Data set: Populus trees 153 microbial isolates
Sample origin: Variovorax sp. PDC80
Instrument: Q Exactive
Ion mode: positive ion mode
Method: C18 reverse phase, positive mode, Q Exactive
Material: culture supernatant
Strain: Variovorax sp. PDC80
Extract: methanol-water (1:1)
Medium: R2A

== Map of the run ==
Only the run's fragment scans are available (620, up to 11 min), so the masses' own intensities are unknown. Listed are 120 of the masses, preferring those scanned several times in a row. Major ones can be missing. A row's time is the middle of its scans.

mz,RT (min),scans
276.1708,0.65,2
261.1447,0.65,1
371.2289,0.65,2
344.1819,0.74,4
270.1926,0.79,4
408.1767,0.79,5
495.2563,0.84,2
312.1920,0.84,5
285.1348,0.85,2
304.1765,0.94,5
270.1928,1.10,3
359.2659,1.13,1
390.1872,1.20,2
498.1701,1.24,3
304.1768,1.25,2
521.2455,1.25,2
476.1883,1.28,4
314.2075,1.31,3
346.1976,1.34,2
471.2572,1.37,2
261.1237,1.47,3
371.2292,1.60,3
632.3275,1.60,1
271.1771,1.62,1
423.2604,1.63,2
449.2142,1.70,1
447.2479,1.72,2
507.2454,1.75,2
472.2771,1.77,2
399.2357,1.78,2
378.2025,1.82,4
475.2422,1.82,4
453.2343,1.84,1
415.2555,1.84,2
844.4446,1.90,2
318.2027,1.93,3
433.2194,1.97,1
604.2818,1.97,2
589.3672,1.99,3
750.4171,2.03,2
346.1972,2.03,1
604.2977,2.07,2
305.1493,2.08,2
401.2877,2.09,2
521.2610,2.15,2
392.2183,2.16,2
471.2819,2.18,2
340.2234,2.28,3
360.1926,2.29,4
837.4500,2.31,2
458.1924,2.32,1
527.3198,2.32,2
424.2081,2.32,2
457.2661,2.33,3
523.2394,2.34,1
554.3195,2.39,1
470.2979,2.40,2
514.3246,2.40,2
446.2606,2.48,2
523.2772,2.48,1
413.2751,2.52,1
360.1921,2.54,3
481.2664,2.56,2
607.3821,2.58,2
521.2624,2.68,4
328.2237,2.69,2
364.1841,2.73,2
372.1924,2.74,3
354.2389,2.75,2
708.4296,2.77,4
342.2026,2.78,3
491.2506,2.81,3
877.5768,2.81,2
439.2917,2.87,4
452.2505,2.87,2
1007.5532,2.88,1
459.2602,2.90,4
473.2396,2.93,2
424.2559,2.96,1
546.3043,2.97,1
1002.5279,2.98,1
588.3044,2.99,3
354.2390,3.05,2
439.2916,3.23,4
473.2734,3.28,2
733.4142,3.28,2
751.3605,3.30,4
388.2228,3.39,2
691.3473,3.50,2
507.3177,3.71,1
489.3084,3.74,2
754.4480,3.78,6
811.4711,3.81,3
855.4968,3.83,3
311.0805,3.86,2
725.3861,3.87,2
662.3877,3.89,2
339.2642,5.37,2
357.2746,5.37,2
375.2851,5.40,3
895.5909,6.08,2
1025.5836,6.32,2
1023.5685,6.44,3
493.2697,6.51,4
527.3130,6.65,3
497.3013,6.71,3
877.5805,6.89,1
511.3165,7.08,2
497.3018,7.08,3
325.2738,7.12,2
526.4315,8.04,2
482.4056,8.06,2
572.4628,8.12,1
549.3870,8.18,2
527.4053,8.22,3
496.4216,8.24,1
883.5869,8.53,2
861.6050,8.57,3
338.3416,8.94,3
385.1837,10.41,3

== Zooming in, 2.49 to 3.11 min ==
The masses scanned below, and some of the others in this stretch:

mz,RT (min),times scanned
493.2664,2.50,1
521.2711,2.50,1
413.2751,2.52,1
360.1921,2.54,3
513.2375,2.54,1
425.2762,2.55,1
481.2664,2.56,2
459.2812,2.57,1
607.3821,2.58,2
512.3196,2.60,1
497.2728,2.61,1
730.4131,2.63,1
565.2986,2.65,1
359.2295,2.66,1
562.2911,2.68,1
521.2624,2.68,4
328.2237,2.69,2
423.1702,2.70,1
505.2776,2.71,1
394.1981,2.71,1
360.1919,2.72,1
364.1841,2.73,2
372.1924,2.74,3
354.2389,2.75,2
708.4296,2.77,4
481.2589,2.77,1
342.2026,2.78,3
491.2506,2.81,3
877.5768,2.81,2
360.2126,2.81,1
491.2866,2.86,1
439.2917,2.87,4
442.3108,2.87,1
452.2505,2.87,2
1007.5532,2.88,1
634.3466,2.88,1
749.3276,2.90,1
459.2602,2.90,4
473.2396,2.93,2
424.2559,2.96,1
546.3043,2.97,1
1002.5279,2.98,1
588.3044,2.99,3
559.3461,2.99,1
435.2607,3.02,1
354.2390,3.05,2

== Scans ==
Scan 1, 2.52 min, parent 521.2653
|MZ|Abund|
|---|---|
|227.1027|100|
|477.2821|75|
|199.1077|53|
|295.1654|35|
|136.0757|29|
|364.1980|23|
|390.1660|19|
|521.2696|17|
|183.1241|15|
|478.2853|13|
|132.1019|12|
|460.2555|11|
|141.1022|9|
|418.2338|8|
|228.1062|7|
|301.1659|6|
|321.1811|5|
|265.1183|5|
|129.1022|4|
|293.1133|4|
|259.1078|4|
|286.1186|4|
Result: Fragments with one fitting formula: 141.1022 C7H13N2O+, 136.0757 C8H10NO+, 132.1019 C6H14NO2+.

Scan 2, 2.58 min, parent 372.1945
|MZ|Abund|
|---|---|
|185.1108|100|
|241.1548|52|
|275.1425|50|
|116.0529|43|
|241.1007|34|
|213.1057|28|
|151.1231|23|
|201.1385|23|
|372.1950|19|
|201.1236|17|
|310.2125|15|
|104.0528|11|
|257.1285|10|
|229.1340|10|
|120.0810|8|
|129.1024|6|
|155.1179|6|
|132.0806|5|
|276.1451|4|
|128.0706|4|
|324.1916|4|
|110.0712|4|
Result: Ion formula probably C17H30N3O4S+. A better scan would help confirm this.
Fragment ions:
104.0528 = C4H10NS+
116.0529 = C5H10NS+
120.0810 = C8H10N+
128.0706 = C6H10NO2+
132.0806 = C9H10N+
151.1231 = C9H15N2+
155.1179 = C8H15N2O+
185.1108 = C9H17N2S+
201.1236 = C9H17N2O3+
201.1385 = C13H17N2+
213.1057 = C10H17N2OS+
229.1340 = C14H17N2O+
241.1007 = C11H17N2O2S+
241.1548 = C12H21N2O3+
257.1285 = C15H17N2O2+
275.1425 = C12H23N2O3S+ (loss of C5H7NO)
310.2125 = C16H28N3O3+ (loss of CH2OS)
372.1950 = precursor

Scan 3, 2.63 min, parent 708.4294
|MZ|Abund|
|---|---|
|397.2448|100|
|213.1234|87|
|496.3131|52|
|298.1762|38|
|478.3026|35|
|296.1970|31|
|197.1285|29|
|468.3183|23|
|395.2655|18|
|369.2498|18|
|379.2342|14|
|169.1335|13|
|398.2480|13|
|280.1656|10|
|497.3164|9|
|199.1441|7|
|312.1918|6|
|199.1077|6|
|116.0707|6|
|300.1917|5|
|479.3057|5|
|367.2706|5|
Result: Likely CC(C)C(NC(=O)C(NC(=O)C1CCCN1C(=O)C(N)C(C)O)C(C)C)C(=O)NC(C(=O)N1CCCC1C(=O)N1CCCC1C(=O)O)C(C)C or a close isomer (C34H57N7O9, [M+H]+). Class: Polypeptides.
Fragment ions:
116.0707 = C5H10NO2+
169.1335 = C9H17N2O+
197.1285 = C10H17N2O2+
199.1077 = C9H15N2O3+
199.1441 = C10H19N2O2+
213.1234 = C10H17N2O3+
280.1656 = C14H22N3O3+
296.1970 = C15H26N3O3+
298.1762 = C14H24N3O4+
300.1917 = C14H26N3O4+
312.1918 = C15H26N3O4+
496.3131 = C24H42N5O6+

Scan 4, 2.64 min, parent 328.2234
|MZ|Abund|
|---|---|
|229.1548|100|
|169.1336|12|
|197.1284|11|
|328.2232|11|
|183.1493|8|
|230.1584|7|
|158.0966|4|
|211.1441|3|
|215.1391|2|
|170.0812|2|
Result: Likely formula C16H29N3O4 ([M+H]+, ion C16H30N3O4+). Class: Carboxylic acids and derivatives.
Fragment ions:
169.1336 = C9H17N2O+
183.1493 = C10H19N2O+
197.1284 = C10H17N2O2+
229.1548 = C11H21N2O3+ (loss of C5H9NO)
328.2232 = precursor
Ranked candidates for C16H29N3O4 [M+H]+:
Diprotin B, CC(C)CC(NC(=O)C1CCCN1C(=O)C(N)C(C)C)C(=O)O: 0.19
CCC(C)C(NC(=O)C1CCCN1C(=O)C(N)C(C)C)C(=O)O: 0.09
none of these: 0.72

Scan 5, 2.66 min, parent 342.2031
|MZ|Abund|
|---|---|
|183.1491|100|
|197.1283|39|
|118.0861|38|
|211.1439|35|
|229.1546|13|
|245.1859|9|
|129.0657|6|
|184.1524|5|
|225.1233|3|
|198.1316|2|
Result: Ion formula probably C16H28N3O5+. Another ion of the same compound would help confirm this.
Fragment ions:
118.0861 = C5H12NO2+
129.0657 = C5H9N2O2+
183.1491 = C10H19N2O+
197.1283 = C10H17N2O2+
211.1439 = C11H19N2O2+
229.1546 = C11H21N2O3+
245.1859 = C12H25N2O3+ (loss of C4H3NO2)

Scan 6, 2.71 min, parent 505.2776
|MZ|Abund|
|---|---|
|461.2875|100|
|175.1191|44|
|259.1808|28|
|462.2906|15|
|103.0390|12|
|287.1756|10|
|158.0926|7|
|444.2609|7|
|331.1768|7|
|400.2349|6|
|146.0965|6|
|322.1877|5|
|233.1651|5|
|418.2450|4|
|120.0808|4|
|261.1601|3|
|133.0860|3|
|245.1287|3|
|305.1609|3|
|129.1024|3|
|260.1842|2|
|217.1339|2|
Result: Likely formula C24H36N6O6 ([M+H]+, ion C24H37N6O6+).
Fragment ions:
103.0390 = C4H7O3+
120.0808 = C8H10N+
146.0965 = C10H12N+
158.0926 = C6H12N3O2+
175.1191 = C6H15N4O2+
233.1651 = C14H21N2O+
259.1808 = C16H23N2O+
287.1756 = C17H23N2O2+
322.1877 = C15H24N5O3+
331.1768 = C17H23N4O3+
400.2349 = C21H30N5O3+
418.2450 = C21H32N5O4+ (loss of C3H5NO2)
444.2609 = C23H34N5O4+ (loss of CH3NO2)
461.2875 = C23H37N6O4+ (loss of CO2)

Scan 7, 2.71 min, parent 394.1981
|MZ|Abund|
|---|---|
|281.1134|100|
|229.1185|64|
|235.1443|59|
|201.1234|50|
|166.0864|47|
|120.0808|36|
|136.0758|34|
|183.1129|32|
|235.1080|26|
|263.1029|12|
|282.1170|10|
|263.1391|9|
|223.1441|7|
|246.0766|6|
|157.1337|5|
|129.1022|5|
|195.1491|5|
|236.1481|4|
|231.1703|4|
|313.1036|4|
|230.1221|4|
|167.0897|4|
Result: Tentatively Leu-Asp-Phe, CC(C)CC(N)C(=O)NC(CC(=O)O)C(=O)NC(Cc1ccccc1)C(=O)O or a related isomer (C19H27N3O6, [M+H]+).
Fragment ions:
120.0808 = C8H10N+
136.0758 = C8H10NO+
157.1337 = C8H17N2O+
166.0864 = C9H12NO2+
183.1129 = C9H15N2O2+
195.1491 = C11H19N2O+
201.1234 = C9H17N2O3+
223.1441 = C12H19N2O2+
229.1185 = C10H17N2O4+
231.1703 = C11H23N2O3+
235.1080 = C12H15N2O3+
235.1443 = C13H19N2O2+
246.0766 = C13H12NO4+
263.1029 = C13H15N2O4+
263.1391 = C14H19N2O3+
281.1134 = C13H17N2O5+

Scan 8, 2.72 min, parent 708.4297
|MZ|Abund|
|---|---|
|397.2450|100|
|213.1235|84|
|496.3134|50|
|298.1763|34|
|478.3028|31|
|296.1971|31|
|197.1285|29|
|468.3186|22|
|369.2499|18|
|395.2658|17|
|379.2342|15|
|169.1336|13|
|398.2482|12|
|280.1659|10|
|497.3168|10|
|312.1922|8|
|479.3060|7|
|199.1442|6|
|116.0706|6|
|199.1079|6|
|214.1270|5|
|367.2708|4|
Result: Likely CC(C)C(NC(=O)C(NC(=O)C1CCCN1C(=O)C(N)C(C)O)C(C)C)C(=O)NC(C(=O)N1CCCC1C(=O)N1CCCC1C(=O)O)C(C)C or a close isomer (C34H57N7O9, [M+H]+). Class: Polypeptides.
Fragment ions:
116.0706 = C5H10NO2+
169.1336 = C9H17N2O+
197.1285 = C10H17N2O2+
199.1079 = C9H15N2O3+
199.1442 = C10H19N2O2+
213.1235 = C10H17N2O3+
280.1659 = C14H22N3O3+
296.1971 = C15H26N3O3+
298.1763 = C14H24N3O4+
496.3134 = C24H42N5O6+

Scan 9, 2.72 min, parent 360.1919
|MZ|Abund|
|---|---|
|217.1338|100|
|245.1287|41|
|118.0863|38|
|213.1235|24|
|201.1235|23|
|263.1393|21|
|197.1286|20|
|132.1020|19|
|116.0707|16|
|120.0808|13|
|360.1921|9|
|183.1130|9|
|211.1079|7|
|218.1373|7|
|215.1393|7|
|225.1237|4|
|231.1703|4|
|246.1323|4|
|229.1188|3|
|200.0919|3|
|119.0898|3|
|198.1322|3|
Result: Tentatively Pro-Phe-Pro, O=C(NC(Cc1ccccc1)C(=O)N1CCCC1C(=O)O)C1CCCN1 or a related isomer (C19H25N3O4, [M+H]+). Class: Polypeptides.
Fragment ions:
116.0707 = C5H10NO2+
118.0863 = C5H12NO2+
120.0808 = C8H10N+
132.1020 = C6H14NO2+
183.1130 = C9H15N2O2+
197.1286 = C10H17N2O2+
201.1235 = C9H17N2O3+
211.1079 = C10H15N2O3+
213.1235 = C10H17N2O3+
215.1393 = C10H19N2O3+
217.1338 = C13H17N2O+
225.1237 = C11H17N2O3+
245.1287 = C14H17N2O2+
263.1393 = C14H19N2O3+ (loss of C5H7NO)
360.1921 = precursor
Ranked candidates for C19H25N3O4 [M+H]+:
Pro-Phe-Pro, O=C(NC(Cc1ccccc1)C(=O)N1CCCC1C(=O)O)C1CCCN1: 0.28
Phe-Pro-Pro, NC(Cc1ccccc1)C(=O)N1CCCC1C(=O)N1CCCC1C(=O)O: 0.22
none of these: 0.50

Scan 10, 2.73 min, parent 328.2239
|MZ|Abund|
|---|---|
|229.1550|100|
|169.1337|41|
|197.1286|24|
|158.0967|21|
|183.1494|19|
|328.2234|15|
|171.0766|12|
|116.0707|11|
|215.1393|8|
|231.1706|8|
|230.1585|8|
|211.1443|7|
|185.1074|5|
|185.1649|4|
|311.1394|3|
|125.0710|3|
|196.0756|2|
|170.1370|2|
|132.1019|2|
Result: Likely formula C16H29N3O4 ([M+H]+, ion C16H30N3O4+). Class: Carboxylic acids and derivatives.
Fragment ions:
116.0707 = C5H10NO2+
158.0967 = C11H12N+
169.1337 = C9H17N2O+
171.0766 = C7H11N2O3+
183.1494 = C10H19N2O+
185.1649 = C10H21N2O+
197.1286 = C10H17N2O2+
211.1443 = C11H19N2O2+
215.1393 = C10H19N2O3+
229.1550 = C11H21N2O3+ (loss of C5H9NO)
231.1706 = C11H23N2O3+ (loss of C5H7NO)
328.2234 = precursor
Ranked candidates for C16H29N3O4 [M+H]+:
Diprotin B, CC(C)CC(NC(=O)C1CCCN1C(=O)C(N)C(C)C)C(=O)O: 0.19
CCC(C)C(NC(=O)C1CCCN1C(=O)C(N)C(C)C)C(=O)O: 0.09
none of these: 0.72

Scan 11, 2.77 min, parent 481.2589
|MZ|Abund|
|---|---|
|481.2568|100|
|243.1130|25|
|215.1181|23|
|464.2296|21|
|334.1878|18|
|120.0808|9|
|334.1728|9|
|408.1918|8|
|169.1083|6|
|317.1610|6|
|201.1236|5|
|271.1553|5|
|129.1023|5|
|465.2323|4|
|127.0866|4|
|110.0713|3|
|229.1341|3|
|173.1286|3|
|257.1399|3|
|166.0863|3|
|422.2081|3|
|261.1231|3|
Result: Ion formula probably C25H33N6O4+.
Fragment ions:
110.0713 = C5H8N3+
120.0808 = C8H10N+
127.0866 = C6H11N2O+
166.0863 = C9H12NO2+
169.1083 = C7H13N4O+
173.1286 = C8H17N2O2+
201.1236 = C9H17N2O3+
215.1181 = C13H15N2O+
229.1341 = C14H17N2O+
243.1130 = C14H15N2O2+
257.1399 = C14H17N4O+
261.1231 = C14H17N2O3+
271.1553 = C15H19N4O+
317.1610 = C16H21N4O3+
334.1878 = C16H24N5O3+
408.1918 = C23H26N3O4+ (loss of C2H7N3)
422.2081 = C24H28N3O4+ (loss of CH5N3)
464.2296 = C25H30N5O4+ (loss of NH3)
481.2568 = precursor

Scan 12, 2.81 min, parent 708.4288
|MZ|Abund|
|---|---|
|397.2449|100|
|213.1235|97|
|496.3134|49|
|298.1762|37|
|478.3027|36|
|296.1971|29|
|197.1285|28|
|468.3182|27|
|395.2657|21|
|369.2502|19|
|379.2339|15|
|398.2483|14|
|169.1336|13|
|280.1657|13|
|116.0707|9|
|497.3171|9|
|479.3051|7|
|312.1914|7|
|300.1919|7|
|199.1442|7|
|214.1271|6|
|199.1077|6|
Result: Likely CC(C)C(NC(=O)C(NC(=O)C1CCCN1C(=O)C(N)C(C)O)C(C)C)C(=O)NC(C(=O)N1CCCC1C(=O)N1CCCC1C(=O)O)C(C)C or a close isomer (C34H57N7O9, [M+H]+). Class: Polypeptides.
Fragment ions:
116.0707 = C5H10NO2+
169.1336 = C9H17N2O+
197.1285 = C10H17N2O2+
199.1077 = C9H15N2O3+
199.1442 = C10H19N2O2+
213.1235 = C10H17N2O3+
280.1657 = C14H22N3O3+
296.1971 = C15H26N3O3+
298.1762 = C14H24N3O4+
300.1919 = C14H26N3O4+
312.1914 = C15H26N3O4+
369.2502 = C18H33N4O4+
496.3134 = C24H42N5O6+

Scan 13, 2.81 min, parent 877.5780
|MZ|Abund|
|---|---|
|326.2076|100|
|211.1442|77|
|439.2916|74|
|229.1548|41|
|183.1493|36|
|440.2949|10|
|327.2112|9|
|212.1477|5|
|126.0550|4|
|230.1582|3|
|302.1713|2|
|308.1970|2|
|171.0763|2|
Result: Ion formula probably C44H77N8O10+.
Fragment ions:
183.1493 = C10H19N2O+
211.1442 = C11H19N2O2+
229.1548 = C11H21N2O3+
326.2076 = C16H28N3O4+

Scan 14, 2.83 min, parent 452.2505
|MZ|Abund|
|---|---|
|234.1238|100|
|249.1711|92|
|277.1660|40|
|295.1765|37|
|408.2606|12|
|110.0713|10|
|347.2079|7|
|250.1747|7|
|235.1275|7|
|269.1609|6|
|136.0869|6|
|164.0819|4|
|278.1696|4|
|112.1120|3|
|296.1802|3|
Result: Ion formula probably C21H34N5O6+.
Fragment ions:
110.0713 = C5H8N3+
136.0869 = C7H10N3+
164.0819 = C8H10N3O+
234.1238 = C12H16N3O2+
249.1711 = C13H21N4O+
269.1609 = C12H21N4O3+
277.1660 = C14H21N4O2+
295.1765 = C14H23N4O3+
347.2079 = C18H27N4O3+
408.2606 = C20H34N5O4+ (loss of CO2)

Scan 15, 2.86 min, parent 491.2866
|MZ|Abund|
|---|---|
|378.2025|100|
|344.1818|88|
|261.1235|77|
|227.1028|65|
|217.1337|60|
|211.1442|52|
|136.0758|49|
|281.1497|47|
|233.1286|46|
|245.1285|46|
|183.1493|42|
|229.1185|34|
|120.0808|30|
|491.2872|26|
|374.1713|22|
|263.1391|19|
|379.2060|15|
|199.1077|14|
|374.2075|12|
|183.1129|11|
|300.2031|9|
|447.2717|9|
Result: Likely formula C25H38N4O6 ([M+H]+, ion C25H39N4O6+).
Fragment ions:
120.0808 = C8H10N+
136.0758 = C8H10NO+
183.1129 = C9H15N2O2+
183.1493 = C10H19N2O+
199.1077 = C9H15N2O3+
211.1442 = C11H19N2O2+
217.1337 = C13H17N2O+
227.1028 = C10H15N2O4+
229.1185 = C10H17N2O4+
233.1286 = C13H17N2O2+
245.1285 = C14H17N2O2+
261.1235 = C14H17N2O3+
263.1391 = C14H19N2O3+
281.1497 = C14H21N2O4+
344.1818 = C15H26N3O6+
374.1713 = C19H24N3O5+
374.2075 = C20H28N3O4+
378.2025 = C19H28N3O5+
491.2872 = precursor

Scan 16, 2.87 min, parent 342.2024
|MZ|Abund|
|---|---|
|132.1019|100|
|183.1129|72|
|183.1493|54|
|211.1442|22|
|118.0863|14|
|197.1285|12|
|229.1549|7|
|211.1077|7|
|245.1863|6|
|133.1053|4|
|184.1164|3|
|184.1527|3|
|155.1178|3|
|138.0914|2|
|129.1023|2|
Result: Likely formula C16H27N3O5 ([M+H]+, ion C16H28N3O5+).
Fragment ions:
118.0863 = C5H12NO2+
132.1019 = C6H14NO2+
183.1129 = C9H15N2O2+
183.1493 = C10H19N2O+
197.1285 = C10H17N2O2+
211.1077 = C10H15N2O3+
211.1442 = C11H19N2O2+
229.1549 = C11H21N2O3+
245.1863 = C12H25N2O3+ (loss of C4H3NO2)

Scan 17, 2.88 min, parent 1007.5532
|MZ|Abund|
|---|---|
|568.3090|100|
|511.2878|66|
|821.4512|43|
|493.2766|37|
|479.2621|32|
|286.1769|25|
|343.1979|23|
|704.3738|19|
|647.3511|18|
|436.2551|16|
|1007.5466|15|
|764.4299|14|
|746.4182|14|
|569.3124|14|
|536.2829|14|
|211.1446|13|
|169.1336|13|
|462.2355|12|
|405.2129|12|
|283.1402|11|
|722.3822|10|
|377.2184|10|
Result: Fragments with one fitting formula: 169.1336 C9H17N2O+.

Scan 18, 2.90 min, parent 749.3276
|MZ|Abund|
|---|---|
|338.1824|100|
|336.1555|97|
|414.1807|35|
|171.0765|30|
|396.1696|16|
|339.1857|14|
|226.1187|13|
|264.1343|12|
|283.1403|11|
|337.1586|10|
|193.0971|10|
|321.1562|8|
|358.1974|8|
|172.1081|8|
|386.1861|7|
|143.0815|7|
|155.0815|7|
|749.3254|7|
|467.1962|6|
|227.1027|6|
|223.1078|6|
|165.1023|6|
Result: Fragments with one fitting formula: 172.1081 C7H14N3O2+, 171.0765 C7H11N2O3+, 165.1023 C9H13N2O+, 155.0815 C7H11N2O2+, 143.0815 C6H11N2O2+.

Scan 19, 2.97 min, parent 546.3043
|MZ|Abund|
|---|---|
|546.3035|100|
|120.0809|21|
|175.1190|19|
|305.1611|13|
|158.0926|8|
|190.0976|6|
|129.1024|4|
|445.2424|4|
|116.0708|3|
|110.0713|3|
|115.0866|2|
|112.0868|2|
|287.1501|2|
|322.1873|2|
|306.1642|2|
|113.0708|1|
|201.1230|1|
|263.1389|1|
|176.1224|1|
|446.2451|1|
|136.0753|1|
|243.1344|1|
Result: Formula candidates: C23H41FN7O7+, score 0.70. If right, neutral C23H40FN7O7, [M+H]+. Assuming C23H41FN7O7+: peaks explained: 445.2424 C18H33N6O7+, 263.1389 C14H19N2O3+, 201.1230 C9H17N2O3+, 190.0976 C10H12N3O+, 175.1190 C6H15N4O2+, 158.0926 C6H12N3O2+, 136.0753 C8H10NO+, 120.0809 C8H10N+, 116.0708 C5H10NO2+, 115.0866 C5H11N2O+, 113.0708 C5H9N2O+, 112.0868 C5H10N3+, 110.0713 C5H8N3+.

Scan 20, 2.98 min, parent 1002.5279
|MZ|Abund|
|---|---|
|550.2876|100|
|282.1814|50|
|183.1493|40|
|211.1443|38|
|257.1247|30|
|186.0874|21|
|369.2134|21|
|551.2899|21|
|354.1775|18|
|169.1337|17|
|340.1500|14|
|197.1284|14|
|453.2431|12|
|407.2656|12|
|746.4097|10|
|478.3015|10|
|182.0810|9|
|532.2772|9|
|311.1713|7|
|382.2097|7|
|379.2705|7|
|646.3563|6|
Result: Fragments with one fitting formula: 169.1337 C9H17N2O+.

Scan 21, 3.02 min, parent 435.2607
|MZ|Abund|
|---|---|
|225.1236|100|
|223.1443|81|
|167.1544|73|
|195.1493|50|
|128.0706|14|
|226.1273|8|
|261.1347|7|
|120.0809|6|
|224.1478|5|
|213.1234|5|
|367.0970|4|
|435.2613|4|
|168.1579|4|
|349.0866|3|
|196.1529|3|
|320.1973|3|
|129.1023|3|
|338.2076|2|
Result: Likely formula C22H34N4O5 ([M+H]+, ion C22H35N4O5+).
Fragment ions:
120.0809 = C8H10N+
128.0706 = C6H10NO2+
167.1544 = C10H19N2+
195.1493 = C11H19N2O+
213.1234 = C10H17N2O3+
223.1443 = C12H19N2O2+
225.1236 = C11H17N2O3+
261.1347 = C13H17N4O2+
435.2613 = precursor

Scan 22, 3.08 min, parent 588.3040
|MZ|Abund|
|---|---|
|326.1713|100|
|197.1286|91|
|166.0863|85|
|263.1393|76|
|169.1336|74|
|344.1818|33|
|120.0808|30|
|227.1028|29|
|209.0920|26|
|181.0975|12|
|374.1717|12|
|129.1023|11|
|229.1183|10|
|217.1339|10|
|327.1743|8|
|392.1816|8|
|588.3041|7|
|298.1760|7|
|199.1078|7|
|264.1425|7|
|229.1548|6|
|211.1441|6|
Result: Likely CC(C)C(NC(=O)C1CCCN1)C(=O)NC(CCC(=O)O)C(=O)N1CCCC1C(=O)NC(Cc1ccccc1)C(=O)O or a close isomer (C29H41N5O8, [M+H]+). Class: Polypeptides.
Fragment ions:
120.0808 = C8H10N+
166.0863 = C9H12NO2+
169.1336 = C9H17N2O+
181.0975 = C9H13N2O2+
197.1286 = C10H17N2O2+
199.1078 = C9H15N2O3+
209.0920 = C10H13N2O3+
211.1441 = C11H19N2O2+
217.1339 = C13H17N2O+
227.1028 = C10H15N2O4+
229.1183 = C10H17N2O4+
229.1548 = C11H21N2O3+
263.1393 = C14H19N2O3+
298.1760 = C14H24N3O4+
326.1713 = C15H24N3O5+
344.1818 = C15H26N3O6+
374.1717 = C19H24N3O5+
392.1816 = C19H26N3O6+
588.3041 = precursor

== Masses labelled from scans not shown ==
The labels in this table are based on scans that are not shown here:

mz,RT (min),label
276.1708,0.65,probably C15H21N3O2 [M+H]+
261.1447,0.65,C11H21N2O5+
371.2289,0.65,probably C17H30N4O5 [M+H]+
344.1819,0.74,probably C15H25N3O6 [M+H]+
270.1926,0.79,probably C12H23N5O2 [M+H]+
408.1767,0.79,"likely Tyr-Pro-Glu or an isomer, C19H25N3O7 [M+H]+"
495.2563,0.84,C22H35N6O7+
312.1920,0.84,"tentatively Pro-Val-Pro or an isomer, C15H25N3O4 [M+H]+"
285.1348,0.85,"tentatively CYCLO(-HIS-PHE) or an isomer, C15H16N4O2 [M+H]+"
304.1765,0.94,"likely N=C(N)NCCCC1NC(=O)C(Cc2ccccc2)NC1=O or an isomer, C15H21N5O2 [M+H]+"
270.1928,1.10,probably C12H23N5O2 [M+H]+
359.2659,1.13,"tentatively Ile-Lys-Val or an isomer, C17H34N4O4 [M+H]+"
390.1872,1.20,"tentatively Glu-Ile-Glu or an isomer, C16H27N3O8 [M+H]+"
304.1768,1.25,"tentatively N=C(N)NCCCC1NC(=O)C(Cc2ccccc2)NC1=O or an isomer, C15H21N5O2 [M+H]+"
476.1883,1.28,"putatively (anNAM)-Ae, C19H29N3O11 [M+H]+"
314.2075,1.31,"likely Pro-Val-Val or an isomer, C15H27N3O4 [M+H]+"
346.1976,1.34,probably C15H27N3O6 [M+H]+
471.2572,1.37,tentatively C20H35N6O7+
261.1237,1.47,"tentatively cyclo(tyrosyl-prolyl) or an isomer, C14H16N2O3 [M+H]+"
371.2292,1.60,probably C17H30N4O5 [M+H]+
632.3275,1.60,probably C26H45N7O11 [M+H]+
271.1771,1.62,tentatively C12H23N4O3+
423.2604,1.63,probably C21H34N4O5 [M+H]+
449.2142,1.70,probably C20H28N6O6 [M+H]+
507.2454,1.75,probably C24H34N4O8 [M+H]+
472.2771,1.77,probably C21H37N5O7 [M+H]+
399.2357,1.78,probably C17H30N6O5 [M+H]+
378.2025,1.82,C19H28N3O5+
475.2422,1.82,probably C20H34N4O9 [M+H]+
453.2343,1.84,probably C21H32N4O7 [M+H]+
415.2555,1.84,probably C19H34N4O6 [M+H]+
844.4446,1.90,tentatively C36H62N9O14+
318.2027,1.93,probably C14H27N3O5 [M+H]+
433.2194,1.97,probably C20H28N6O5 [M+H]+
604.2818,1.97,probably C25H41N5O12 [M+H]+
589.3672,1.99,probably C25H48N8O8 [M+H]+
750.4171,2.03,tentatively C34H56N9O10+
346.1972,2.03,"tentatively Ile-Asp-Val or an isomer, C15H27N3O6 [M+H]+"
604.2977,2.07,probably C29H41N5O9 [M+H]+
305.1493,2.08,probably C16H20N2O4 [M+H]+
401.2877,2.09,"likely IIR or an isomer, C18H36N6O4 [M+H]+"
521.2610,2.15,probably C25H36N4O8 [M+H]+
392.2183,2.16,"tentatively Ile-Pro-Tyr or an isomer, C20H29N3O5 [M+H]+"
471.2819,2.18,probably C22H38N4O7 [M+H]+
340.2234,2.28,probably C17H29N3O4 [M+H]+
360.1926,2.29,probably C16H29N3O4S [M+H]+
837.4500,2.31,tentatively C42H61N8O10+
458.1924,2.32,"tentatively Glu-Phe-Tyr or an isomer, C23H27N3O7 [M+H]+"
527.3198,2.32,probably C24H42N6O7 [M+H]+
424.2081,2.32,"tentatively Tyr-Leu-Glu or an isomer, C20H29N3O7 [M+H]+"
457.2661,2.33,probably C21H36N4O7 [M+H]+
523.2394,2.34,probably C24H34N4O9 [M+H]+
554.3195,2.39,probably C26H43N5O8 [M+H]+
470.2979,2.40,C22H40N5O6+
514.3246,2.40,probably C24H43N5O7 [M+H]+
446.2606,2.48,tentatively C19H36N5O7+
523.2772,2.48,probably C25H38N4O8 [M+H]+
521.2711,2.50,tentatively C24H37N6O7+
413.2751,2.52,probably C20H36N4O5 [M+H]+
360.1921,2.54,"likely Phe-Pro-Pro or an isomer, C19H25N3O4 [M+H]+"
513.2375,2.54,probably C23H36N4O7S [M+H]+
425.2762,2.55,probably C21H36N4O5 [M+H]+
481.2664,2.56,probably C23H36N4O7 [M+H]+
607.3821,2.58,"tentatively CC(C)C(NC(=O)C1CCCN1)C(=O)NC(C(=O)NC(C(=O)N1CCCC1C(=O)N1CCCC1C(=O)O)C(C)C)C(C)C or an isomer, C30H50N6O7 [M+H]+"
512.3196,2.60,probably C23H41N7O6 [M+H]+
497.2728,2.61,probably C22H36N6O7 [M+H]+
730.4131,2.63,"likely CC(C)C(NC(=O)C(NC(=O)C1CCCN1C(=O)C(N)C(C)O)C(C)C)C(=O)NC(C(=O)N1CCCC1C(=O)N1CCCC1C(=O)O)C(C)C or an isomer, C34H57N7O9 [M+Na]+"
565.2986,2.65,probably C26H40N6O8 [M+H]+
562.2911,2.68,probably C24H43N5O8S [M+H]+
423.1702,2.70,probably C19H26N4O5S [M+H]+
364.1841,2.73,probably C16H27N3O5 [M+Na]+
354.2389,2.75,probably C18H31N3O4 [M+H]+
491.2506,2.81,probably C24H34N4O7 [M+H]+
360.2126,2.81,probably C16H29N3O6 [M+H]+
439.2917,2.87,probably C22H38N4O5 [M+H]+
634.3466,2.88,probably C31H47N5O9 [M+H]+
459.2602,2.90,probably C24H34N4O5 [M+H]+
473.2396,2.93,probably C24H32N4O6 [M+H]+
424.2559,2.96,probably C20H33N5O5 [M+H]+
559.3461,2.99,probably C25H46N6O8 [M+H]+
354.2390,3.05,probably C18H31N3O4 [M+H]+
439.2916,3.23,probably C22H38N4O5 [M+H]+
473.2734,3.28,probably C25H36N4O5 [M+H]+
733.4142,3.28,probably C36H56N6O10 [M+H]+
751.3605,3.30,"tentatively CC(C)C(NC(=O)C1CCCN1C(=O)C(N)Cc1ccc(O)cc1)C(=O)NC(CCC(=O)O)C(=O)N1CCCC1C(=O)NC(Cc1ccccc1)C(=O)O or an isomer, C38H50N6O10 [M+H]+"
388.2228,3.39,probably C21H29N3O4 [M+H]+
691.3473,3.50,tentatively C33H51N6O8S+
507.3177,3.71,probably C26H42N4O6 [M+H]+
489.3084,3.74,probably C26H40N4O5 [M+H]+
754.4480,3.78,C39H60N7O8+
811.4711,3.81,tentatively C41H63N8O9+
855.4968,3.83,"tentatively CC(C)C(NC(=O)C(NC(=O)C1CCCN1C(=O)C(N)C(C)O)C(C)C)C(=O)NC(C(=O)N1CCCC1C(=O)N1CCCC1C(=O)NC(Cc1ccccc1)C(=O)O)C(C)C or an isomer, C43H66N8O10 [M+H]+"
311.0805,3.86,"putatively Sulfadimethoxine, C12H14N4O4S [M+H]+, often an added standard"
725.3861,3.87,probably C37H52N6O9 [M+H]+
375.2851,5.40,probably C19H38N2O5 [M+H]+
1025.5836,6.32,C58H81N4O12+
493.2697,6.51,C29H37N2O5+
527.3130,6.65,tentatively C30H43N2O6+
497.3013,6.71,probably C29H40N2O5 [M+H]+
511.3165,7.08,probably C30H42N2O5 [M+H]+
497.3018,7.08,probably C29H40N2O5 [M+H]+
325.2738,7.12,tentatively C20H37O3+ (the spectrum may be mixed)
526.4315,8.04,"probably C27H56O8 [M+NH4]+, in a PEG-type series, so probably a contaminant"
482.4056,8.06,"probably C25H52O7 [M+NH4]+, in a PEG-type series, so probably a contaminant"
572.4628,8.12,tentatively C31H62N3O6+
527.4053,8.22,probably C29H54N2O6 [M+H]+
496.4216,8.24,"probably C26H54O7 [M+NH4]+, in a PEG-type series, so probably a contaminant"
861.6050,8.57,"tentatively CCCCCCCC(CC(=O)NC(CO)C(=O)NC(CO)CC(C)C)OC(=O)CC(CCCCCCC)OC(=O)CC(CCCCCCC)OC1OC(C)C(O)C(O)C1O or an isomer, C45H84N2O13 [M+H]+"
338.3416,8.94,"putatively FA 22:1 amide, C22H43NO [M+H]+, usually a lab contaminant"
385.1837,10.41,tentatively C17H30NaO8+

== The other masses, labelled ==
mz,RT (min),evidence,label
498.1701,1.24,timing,probably [M+Na]+ of the molecule that gives 476.1883 (putatively (anNAM)-Ae)
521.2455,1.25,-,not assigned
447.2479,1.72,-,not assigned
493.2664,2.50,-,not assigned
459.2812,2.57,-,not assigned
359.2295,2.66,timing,probably [M+NH4]+ of the molecule that gives 364.1841 (C16H27N3O5)
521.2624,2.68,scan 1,not assigned
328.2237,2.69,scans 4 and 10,probably C16H29N3O4 [M+H]+
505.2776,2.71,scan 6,probably C24H36N6O6 [M+H]+
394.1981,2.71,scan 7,"tentatively Leu-Asp-Phe or an isomer, C19H27N3O6 [M+H]+"
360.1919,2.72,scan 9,"tentatively Pro-Phe-Pro or an isomer, C19H25N3O4 [M+H]+"
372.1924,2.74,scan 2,tentatively C17H30N3O4S+
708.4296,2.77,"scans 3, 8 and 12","likely CC(C)C(NC(=O)C(NC(=O)C1CCCN1C(=O)C(N)C(C)O)C(C)C)C(=O)NC(C(=O)N1CCCC1C(=O)N1CCCC1C(=O)O)C(C)C or an isomer, C34H57N7O9 [M+H]+"
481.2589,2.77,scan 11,tentatively C25H33N6O4+
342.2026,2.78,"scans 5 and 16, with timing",probably [M+H]+ of the molecule that gives 364.1841 (C16H27N3O5)
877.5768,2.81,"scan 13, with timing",probably [2M+H]+ of the molecule that gives 439.2917 (C22H38N4O5)
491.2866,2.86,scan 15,probably C25H38N4O6 [M+H]+
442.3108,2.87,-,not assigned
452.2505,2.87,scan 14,tentatively C21H34N5O6+
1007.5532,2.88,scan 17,not assigned
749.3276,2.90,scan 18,not assigned
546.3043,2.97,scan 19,not assigned
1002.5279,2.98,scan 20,not assigned
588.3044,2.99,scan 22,"likely CC(C)C(NC(=O)C1CCCN1)C(=O)NC(CCC(=O)O)C(=O)N1CCCC1C(=O)NC(Cc1ccccc1)C(=O)O or an isomer, C29H41N5O8 [M+H]+"
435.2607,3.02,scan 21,probably C22H34N4O5 [M+H]+
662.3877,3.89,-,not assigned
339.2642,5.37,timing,probably [M+H-2H2O]+ of the molecule that gives 375.2851 (C19H38N2O5)
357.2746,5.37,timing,probably [M+H-H2O]+ of the molecule that gives 375.2851 (C19H38N2O5)
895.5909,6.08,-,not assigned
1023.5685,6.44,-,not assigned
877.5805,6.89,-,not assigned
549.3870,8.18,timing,probably [M+Na]+ of the molecule that gives 527.4053 (C29H54N2O6)
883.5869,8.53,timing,probably [M+Na]+ of the molecule that gives 861.6050 (C45H84N2O13)

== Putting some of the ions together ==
- At 1.28 min, 2 masses probably come from one molecule, putatively (anNAM)-Ae (C19H29N3O11): 476.1883 [M+H]+ and 498.1701 [M+Na]+.
- At 2.73 min, 3 masses probably come from one molecule, C16H27N3O5: 364.1841 [M+Na]+, 342.2026 [M+H]+ and 359.2295 [M+NH4]+.
- At 2.87 min, 2 masses probably come from one molecule, C22H38N4O5: 439.2917 [M+H]+ and 877.5768 [2M+H]+.
- At 5.40 min, 3 masses probably come from one molecule, C19H38N2O5: 375.2851 [M+H]+, 357.2746 [M+H-H2O]+ and 339.2642 [M+H-2H2O]+.
- At 8.22 min, 2 masses probably come from one molecule, C29H54N2O6: 527.4053 [M+H]+ and 549.3870 [M+Na]+.
- At 8.57 min, 2 masses probably come from one molecule, tentatively CCCCCCCC(CC(=O)NC(CO)C(=O)NC(CO)CC(C)C)OC(=O)CC(CCCCCCC)OC(=O)CC(CCCCCCC)OC1OC(C)C(O)C(O)C1O or an isomer (C45H84N2O13): 861.6050 [M+H]+ and 883.5869 [M+Na]+.